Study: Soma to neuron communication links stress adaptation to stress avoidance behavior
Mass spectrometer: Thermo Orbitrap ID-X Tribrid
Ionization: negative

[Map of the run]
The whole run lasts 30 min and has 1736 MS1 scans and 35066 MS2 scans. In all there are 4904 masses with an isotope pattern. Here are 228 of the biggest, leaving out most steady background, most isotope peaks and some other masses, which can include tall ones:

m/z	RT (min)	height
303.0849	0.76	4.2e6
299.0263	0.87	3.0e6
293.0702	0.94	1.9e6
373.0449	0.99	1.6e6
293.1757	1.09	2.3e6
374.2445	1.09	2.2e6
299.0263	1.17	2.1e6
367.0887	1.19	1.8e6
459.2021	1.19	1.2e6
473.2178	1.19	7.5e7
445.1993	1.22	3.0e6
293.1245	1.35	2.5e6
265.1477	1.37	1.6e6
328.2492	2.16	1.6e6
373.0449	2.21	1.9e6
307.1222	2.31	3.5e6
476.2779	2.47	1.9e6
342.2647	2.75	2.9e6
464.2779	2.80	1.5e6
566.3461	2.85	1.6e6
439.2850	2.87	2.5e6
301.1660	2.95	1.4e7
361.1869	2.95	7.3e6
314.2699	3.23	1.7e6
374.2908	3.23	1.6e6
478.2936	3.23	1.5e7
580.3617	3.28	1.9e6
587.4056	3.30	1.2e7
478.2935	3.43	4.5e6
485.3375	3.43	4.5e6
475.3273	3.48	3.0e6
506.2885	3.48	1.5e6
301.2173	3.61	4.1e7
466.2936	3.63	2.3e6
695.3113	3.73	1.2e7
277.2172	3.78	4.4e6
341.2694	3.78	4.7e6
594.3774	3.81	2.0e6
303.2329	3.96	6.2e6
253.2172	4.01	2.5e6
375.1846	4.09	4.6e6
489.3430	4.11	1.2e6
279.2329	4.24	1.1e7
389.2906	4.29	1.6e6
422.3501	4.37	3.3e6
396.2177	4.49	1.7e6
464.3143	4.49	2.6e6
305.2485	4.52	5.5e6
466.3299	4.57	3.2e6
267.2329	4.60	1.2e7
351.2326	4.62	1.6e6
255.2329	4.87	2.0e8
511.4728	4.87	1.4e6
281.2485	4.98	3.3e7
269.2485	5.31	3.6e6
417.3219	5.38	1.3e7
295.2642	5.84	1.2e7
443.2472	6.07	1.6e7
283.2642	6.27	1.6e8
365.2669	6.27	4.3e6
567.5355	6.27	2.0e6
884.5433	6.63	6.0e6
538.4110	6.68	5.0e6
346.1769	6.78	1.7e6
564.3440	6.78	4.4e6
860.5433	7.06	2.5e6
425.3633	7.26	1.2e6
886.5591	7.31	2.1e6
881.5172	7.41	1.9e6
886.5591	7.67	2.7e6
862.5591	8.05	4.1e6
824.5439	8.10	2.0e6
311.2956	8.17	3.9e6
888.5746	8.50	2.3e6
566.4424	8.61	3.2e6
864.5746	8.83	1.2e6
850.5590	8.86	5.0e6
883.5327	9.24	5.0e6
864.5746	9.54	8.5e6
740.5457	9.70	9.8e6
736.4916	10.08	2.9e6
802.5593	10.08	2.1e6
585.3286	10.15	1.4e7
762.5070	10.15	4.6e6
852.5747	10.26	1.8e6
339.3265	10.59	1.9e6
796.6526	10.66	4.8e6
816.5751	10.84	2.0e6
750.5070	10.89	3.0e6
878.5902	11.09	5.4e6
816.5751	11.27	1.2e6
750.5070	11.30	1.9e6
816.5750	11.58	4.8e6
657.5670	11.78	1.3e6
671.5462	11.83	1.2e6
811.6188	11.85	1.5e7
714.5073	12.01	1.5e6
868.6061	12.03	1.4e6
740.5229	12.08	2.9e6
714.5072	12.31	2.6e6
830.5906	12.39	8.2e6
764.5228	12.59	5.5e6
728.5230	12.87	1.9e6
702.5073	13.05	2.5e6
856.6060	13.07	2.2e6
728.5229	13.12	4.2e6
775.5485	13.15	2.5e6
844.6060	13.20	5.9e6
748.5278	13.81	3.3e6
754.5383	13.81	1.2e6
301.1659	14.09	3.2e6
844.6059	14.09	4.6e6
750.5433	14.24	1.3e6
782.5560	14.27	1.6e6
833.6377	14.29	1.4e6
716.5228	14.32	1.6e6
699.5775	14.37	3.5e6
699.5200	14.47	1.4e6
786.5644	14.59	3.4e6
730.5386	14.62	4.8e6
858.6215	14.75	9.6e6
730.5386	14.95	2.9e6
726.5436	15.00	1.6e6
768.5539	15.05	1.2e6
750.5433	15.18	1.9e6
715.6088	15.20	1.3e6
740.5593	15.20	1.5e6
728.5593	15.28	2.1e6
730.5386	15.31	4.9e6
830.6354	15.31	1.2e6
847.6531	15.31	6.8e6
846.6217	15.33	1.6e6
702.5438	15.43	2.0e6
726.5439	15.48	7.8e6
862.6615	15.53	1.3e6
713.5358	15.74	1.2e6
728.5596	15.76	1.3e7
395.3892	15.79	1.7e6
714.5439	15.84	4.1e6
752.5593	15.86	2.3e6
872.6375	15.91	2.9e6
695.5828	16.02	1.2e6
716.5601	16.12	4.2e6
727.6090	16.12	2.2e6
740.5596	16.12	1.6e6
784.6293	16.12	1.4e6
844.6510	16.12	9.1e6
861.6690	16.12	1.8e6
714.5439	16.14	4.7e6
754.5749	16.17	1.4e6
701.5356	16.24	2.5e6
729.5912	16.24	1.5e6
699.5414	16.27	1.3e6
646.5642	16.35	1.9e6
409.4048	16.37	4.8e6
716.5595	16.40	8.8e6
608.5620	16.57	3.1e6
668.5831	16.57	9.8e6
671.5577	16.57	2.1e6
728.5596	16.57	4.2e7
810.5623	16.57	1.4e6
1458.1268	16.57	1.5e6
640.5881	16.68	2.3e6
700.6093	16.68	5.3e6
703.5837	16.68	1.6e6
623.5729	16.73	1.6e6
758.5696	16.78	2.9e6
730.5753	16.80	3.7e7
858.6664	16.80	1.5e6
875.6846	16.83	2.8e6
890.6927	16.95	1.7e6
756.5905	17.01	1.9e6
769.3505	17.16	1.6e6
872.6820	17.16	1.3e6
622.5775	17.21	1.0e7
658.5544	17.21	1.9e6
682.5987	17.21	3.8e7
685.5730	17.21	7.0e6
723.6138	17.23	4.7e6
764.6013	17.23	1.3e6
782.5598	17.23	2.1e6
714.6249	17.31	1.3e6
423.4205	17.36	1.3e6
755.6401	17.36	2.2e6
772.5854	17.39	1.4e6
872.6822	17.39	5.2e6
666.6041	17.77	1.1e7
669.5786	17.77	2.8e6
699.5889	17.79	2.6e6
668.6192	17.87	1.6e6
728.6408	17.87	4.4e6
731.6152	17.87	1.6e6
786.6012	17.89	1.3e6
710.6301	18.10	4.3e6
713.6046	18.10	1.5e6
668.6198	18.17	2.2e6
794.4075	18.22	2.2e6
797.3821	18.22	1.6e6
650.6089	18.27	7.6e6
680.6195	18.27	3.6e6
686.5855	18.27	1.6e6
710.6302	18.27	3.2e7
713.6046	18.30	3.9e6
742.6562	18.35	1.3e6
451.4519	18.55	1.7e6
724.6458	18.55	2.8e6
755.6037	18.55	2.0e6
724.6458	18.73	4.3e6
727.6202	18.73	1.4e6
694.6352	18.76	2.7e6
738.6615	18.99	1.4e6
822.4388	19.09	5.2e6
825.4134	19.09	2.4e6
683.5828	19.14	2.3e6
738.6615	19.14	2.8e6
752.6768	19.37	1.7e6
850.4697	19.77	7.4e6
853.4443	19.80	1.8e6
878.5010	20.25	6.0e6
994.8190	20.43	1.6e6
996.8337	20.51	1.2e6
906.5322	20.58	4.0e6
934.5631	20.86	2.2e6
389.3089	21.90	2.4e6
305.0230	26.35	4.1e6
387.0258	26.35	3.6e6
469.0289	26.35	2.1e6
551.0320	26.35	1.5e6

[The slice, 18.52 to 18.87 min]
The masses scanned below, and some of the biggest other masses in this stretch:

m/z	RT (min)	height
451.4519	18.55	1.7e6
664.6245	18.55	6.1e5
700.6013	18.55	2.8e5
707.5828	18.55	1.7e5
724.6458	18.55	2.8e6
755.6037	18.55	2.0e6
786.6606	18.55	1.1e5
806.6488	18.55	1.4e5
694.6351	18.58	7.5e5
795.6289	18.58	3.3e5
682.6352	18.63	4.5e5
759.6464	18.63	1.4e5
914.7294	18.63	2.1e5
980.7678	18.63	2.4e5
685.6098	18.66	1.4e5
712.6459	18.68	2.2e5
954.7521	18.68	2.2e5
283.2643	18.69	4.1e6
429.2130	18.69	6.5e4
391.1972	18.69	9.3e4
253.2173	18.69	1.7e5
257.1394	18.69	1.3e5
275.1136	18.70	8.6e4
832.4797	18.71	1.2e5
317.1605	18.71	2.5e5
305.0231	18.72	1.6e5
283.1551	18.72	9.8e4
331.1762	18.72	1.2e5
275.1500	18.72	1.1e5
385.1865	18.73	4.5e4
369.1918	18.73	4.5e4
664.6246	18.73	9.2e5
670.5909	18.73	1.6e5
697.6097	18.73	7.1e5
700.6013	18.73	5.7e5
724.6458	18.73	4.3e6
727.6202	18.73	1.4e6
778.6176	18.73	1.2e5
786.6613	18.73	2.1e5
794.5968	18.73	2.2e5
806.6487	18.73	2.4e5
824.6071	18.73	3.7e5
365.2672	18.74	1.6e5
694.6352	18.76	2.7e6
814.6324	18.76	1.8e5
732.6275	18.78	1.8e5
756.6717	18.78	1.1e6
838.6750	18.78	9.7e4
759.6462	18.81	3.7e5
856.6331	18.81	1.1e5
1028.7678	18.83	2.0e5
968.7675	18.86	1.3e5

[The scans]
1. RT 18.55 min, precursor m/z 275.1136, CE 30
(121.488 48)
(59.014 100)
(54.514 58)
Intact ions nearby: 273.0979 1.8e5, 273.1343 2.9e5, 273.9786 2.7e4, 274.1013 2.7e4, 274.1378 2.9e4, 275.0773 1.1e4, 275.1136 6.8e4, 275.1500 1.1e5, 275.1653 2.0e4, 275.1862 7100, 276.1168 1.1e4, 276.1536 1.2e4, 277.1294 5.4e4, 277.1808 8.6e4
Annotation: Best ion formula, uncertain: C12H19O7-. This scan alone may not settle the call. The spectrum may be mixed.

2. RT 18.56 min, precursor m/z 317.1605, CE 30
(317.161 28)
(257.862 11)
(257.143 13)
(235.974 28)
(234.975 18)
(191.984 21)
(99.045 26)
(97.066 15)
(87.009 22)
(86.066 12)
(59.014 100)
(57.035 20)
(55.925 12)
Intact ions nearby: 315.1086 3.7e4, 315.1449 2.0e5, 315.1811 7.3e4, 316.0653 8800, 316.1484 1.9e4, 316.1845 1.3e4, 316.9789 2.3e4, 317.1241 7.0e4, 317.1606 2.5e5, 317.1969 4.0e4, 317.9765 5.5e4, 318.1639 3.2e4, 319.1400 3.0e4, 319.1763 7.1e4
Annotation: Best ion formula, uncertain: C15H25O7-.
Peak assignments:
  57.035: C3H5O-
  59.014: C2H3O2-
  87.009: C3H3O3-
  97.066: C6H9O-
  99.045: C5H7O2-
  317.161: C15H25O7- precursor

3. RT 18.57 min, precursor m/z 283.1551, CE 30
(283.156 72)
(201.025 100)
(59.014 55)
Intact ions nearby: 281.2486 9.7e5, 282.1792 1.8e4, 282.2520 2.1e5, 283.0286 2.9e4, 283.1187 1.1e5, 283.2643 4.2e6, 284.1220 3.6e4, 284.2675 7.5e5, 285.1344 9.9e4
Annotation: Best ion formula, uncertain: C15H23O5-. This scan alone may not settle the call. The spectrum may be mixed.

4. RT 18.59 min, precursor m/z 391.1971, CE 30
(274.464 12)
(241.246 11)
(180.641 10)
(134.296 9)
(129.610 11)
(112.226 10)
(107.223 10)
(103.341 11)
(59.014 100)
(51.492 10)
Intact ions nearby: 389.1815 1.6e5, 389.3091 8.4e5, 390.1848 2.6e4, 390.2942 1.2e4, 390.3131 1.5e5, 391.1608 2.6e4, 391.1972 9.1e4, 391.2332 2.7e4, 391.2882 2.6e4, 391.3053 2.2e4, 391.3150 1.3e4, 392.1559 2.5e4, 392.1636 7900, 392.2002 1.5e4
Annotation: Best ion formula, uncertain: C18H31O9-. This scan alone may not settle the call. The spectrum may be mixed.
Peak assignments:
  59.014: C2H3O2-

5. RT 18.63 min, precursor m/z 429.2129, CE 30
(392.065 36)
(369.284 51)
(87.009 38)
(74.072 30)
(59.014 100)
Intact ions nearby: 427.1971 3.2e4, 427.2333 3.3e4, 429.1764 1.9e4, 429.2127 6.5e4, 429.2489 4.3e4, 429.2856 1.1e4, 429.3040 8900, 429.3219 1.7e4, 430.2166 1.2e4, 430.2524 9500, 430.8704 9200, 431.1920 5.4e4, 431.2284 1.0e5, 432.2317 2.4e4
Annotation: Best ion formula, uncertain: C21H33O9-. Another ion of the same compound would help confirm this. The spectrum may be mixed.
Peak assignments:
  59.014: C2H3O2-
  87.009: C3H3O3-

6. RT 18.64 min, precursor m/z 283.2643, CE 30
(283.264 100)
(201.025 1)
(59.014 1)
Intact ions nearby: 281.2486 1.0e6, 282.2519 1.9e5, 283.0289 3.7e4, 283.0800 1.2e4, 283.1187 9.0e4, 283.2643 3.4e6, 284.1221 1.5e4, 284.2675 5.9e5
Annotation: Composition C18H35O2-; not identified further.

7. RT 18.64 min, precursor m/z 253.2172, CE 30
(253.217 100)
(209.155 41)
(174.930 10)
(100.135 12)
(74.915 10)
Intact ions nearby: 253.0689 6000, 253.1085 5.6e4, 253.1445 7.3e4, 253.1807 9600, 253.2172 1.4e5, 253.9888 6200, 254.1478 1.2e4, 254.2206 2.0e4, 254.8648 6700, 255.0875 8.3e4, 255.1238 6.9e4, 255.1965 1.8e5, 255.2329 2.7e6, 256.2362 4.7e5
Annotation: Composition C16H29O2-; not identified further. May be an in-source fragment.
Peak assignments:
  209.155: C13H21O2- loss of C3H8
  253.217: C16H29O2- precursor

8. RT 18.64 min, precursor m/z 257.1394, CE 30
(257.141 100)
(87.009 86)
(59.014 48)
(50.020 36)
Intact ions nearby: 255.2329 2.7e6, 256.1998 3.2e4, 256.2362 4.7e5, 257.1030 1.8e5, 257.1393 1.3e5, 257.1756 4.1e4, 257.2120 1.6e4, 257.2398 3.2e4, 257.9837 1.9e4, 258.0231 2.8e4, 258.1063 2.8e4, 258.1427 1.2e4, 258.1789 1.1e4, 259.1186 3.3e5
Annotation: Best ion formula, uncertain: C13H21O5-. The spectrum may be mixed.
Peak assignments:
  59.014: C2H3O2-
  87.009: C3H3O3-
  257.141: C13H21O5- precursor

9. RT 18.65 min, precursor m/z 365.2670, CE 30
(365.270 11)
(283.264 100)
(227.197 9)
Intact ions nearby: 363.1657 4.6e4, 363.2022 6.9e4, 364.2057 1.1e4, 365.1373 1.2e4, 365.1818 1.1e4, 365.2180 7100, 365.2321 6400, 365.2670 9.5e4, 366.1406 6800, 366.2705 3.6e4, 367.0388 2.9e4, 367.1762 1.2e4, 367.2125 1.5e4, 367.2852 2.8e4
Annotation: Best ion formula, uncertain: C20H38NaO4-. Another ion of the same compound would help confirm this.
Peak assignments:
  283.264: C18H35O2- loss of C2H3NaO2
  365.270: C20H38NaO4- precursor

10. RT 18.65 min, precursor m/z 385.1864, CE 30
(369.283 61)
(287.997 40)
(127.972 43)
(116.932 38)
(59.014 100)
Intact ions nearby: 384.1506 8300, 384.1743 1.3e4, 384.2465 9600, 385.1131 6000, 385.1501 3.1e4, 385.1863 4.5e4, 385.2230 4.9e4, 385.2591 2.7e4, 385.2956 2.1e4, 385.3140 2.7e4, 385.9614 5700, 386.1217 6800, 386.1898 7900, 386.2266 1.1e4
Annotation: Best ion formula, uncertain: C19H29O8-. Some main peaks are unassigned, so the spectrum may be mixed. The spectrum may be mixed.

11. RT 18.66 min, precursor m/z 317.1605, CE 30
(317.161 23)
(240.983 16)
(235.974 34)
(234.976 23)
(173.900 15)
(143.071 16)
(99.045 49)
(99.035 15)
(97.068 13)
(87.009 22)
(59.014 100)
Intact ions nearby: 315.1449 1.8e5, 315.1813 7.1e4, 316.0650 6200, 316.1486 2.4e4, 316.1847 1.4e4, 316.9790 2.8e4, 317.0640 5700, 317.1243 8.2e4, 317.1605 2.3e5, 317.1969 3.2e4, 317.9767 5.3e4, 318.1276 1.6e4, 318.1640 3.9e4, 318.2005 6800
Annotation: Composition C15H25O7-; not identified further. This scan alone may not settle the call.
Peak assignments:
  59.014: C2H3O2-
  87.009: C3H3O3-
  99.045: C5H7O2-
  143.071: C7H11O3-
  317.161: C15H25O7- precursor

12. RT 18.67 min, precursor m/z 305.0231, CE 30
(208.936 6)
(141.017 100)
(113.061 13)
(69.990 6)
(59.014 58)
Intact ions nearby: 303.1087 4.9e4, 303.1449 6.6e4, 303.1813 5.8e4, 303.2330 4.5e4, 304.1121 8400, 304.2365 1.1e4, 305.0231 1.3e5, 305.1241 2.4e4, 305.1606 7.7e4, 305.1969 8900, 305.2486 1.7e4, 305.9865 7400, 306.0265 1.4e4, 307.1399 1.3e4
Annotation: Reads as salt cluster ion (C8H12O8Na3-). The spectrum may be mixed.

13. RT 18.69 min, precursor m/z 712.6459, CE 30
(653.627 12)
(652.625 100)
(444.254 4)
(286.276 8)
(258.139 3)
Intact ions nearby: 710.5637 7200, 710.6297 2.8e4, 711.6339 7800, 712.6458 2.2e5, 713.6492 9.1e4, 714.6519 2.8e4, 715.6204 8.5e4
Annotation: Ion C43H86NO6-, likely [M+CH3COO]- of C41H83NO4; structure open.
Peak assignments:
  286.276: C17H36NO2-
  652.625: C41H82NO4- loss of C2H4O2

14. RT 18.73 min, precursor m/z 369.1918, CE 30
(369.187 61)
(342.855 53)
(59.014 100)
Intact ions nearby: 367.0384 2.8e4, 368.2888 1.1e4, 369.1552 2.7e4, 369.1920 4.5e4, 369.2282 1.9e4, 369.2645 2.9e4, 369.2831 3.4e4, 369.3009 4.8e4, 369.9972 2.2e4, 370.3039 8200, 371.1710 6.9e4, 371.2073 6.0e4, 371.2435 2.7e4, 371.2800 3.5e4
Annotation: Best ion formula, uncertain: C19H29O7-. Another ion of the same compound would help confirm this. The spectrum may be mixed.
Peak assignments:
  59.014: C2H3O2-

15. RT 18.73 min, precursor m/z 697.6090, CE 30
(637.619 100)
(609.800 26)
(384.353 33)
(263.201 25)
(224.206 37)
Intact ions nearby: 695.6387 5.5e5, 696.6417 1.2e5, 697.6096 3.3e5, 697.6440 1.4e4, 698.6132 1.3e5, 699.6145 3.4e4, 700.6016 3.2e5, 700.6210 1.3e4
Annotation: Likely inorganic or metal-containing ion. This scan alone may not settle the call.

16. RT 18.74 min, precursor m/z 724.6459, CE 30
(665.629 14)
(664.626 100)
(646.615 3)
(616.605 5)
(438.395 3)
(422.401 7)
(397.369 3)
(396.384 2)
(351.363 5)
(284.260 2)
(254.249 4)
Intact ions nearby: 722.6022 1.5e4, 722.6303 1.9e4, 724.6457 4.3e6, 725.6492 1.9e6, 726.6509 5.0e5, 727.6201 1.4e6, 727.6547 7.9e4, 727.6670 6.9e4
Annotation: Ion C44H86NO6-, likely [M+CH3COO]- of C42H83NO4; structure open.
Peak assignments:
  254.249: C16H32NO-
  351.363: C24H47O-
  422.401: C27H52NO2-
  616.605: C41H78NO2-
  664.626: C42H82NO4- loss of C2H4O2

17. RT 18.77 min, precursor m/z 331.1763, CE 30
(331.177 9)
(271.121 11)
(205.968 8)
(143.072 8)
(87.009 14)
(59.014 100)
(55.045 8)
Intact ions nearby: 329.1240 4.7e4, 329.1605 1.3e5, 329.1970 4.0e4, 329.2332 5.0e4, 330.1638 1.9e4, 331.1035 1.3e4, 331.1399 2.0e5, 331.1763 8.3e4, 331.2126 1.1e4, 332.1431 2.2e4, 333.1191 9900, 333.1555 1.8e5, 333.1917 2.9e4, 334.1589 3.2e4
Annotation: Composition C16H27O7-; not identified further.
Peak assignments:
  59.014: C2H3O2-
  87.009: C3H3O3-
  143.072: C7H11O3-
  331.177: C16H27O7- precursor

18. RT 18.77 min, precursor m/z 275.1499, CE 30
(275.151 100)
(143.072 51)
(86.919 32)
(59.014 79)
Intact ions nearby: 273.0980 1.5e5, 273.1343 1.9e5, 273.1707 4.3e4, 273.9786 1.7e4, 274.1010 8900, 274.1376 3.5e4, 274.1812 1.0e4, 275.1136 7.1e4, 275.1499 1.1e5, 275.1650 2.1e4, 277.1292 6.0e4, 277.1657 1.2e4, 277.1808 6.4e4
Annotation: Composition C13H23O6-; not identified further.
Peak assignments:
  59.014: C2H3O2-
  143.072: C7H11O3-
  275.151: C13H23O6- precursor

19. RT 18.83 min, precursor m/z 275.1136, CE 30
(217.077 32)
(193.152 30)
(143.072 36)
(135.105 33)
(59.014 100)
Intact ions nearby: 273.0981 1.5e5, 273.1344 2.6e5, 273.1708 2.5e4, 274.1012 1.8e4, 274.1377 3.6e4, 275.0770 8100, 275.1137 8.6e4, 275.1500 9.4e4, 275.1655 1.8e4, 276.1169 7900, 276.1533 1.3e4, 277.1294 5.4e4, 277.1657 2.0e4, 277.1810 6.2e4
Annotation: Composition C12H19O7-; not identified further.
Peak assignments:
  59.014: C2H3O2-
  143.072: C7H11O3-

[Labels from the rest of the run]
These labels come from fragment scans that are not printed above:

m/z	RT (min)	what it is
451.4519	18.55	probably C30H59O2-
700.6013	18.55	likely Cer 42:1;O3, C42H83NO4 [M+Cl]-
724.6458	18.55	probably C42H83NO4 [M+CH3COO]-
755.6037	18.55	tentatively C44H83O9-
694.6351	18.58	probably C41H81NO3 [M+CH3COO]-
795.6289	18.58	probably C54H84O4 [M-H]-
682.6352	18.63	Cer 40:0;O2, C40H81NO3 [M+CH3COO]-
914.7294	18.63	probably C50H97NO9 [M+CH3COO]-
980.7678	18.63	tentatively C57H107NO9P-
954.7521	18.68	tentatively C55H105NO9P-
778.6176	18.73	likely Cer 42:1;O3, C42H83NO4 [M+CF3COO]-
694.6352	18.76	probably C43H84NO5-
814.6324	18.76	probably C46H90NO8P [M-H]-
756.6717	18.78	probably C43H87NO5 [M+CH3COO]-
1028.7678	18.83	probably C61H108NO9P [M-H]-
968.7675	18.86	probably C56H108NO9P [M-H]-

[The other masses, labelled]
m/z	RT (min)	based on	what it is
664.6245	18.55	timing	probably [M-H]- of the molecule that gives 700.6013 (likely Cer 42:1;O3)
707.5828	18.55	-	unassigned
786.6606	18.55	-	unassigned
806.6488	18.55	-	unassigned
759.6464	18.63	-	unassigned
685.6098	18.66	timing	probably [M+NO3]- of the molecule that gives 682.6352 (Cer 40:0;O2)
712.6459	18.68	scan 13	probably C41H83NO4 [M+CH3COO]-
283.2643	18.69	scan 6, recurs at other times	probably C18H35O2- (perhaps background, or a peak's tail)
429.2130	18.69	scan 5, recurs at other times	tentatively C21H33O9- (the spectrum may be mixed) (perhaps background, or a peak's tail)
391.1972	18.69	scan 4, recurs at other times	tentatively C18H31O9- (the spectrum may be mixed) (perhaps background, or a peak's tail)
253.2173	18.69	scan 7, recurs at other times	C16H29O2- (perhaps background, or a peak's tail)
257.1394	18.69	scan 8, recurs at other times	tentatively C13H21O5- (the spectrum may be mixed) (perhaps background, or a peak's tail)
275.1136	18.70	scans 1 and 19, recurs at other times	tentatively C12H19O7- (the spectrum may be mixed) (perhaps background, or a peak's tail)
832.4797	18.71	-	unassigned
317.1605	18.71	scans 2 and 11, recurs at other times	tentatively C15H25O7- (perhaps background, or a peak's tail)
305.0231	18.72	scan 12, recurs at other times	probably a salt cluster ion (perhaps background, or a peak's tail)
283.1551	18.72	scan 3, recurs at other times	tentatively C15H23O5- (the spectrum may be mixed) (perhaps background, or a peak's tail)
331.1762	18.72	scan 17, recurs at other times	C16H27O7- (perhaps background, or a peak's tail)
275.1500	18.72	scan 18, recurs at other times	C13H23O6- (perhaps background, or a peak's tail)
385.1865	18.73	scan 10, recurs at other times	tentatively C19H29O8- (the spectrum may be mixed) (perhaps background, or a peak's tail)
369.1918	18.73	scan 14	tentatively C19H29O7- (the spectrum may be mixed)
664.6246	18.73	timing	probably [M-H]- of the molecule that gives 778.6176 (likely Cer 42:1;O3)
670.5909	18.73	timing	probably [M+Cl]- of the molecule that gives 694.6352 (C41H81NO3)
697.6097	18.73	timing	probably [M+NO3]- of the molecule that gives 694.6352 (C41H81NO3)
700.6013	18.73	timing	probably [M+Cl]- of the molecule that gives 778.6176 (likely Cer 42:1;O3)
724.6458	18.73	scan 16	probably C42H83NO4 [M+CH3COO]-
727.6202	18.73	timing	probably [M+NO3]- of the molecule that gives 778.6176 (likely Cer 42:1;O3)
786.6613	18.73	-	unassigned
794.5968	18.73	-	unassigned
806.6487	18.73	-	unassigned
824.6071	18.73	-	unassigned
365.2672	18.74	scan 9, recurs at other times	tentatively C20H38NaO4- (perhaps background, or a peak's tail)
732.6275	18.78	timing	probably [M+Cl]- of the molecule that gives 756.6717 (C43H87NO5)
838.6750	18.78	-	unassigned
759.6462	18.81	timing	probably [M+NO3]- of the molecule that gives 756.6717 (C43H87NO5)
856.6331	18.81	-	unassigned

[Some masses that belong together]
- At 18.55 min, 2 masses probably come from one molecule, likely Cer 42:1;O3 (C42H83NO4): 700.6013 [M+Cl]- and 664.6245 [M-H]-.
- At 18.63 min, 2 masses probably come from one molecule, Cer 40:0;O2 (C40H81NO3): 682.6352 [M+CH3COO]- and 685.6098 [M+NO3]-.
- At 18.73 min, 4 masses probably come from one molecule, likely Cer 42:1;O3 (C42H83NO4): 778.6176 [M+CF3COO]-, 664.6246 [M-H]-, 700.6013 [M+Cl]- and 727.6202 [M+NO3]-.
- At 18.76 min, 3 masses probably come from one molecule, C41H81NO3: 694.6352 [M+CH3COO]-, 670.5909 [M+Cl]- and 697.6097 [M+NO3]-.
- At 18.78 min, 3 masses probably come from one molecule, C43H87NO5: 756.6717 [M+CH3COO]-, 732.6275 [M+Cl]- and 759.6462 [M+NO3]-.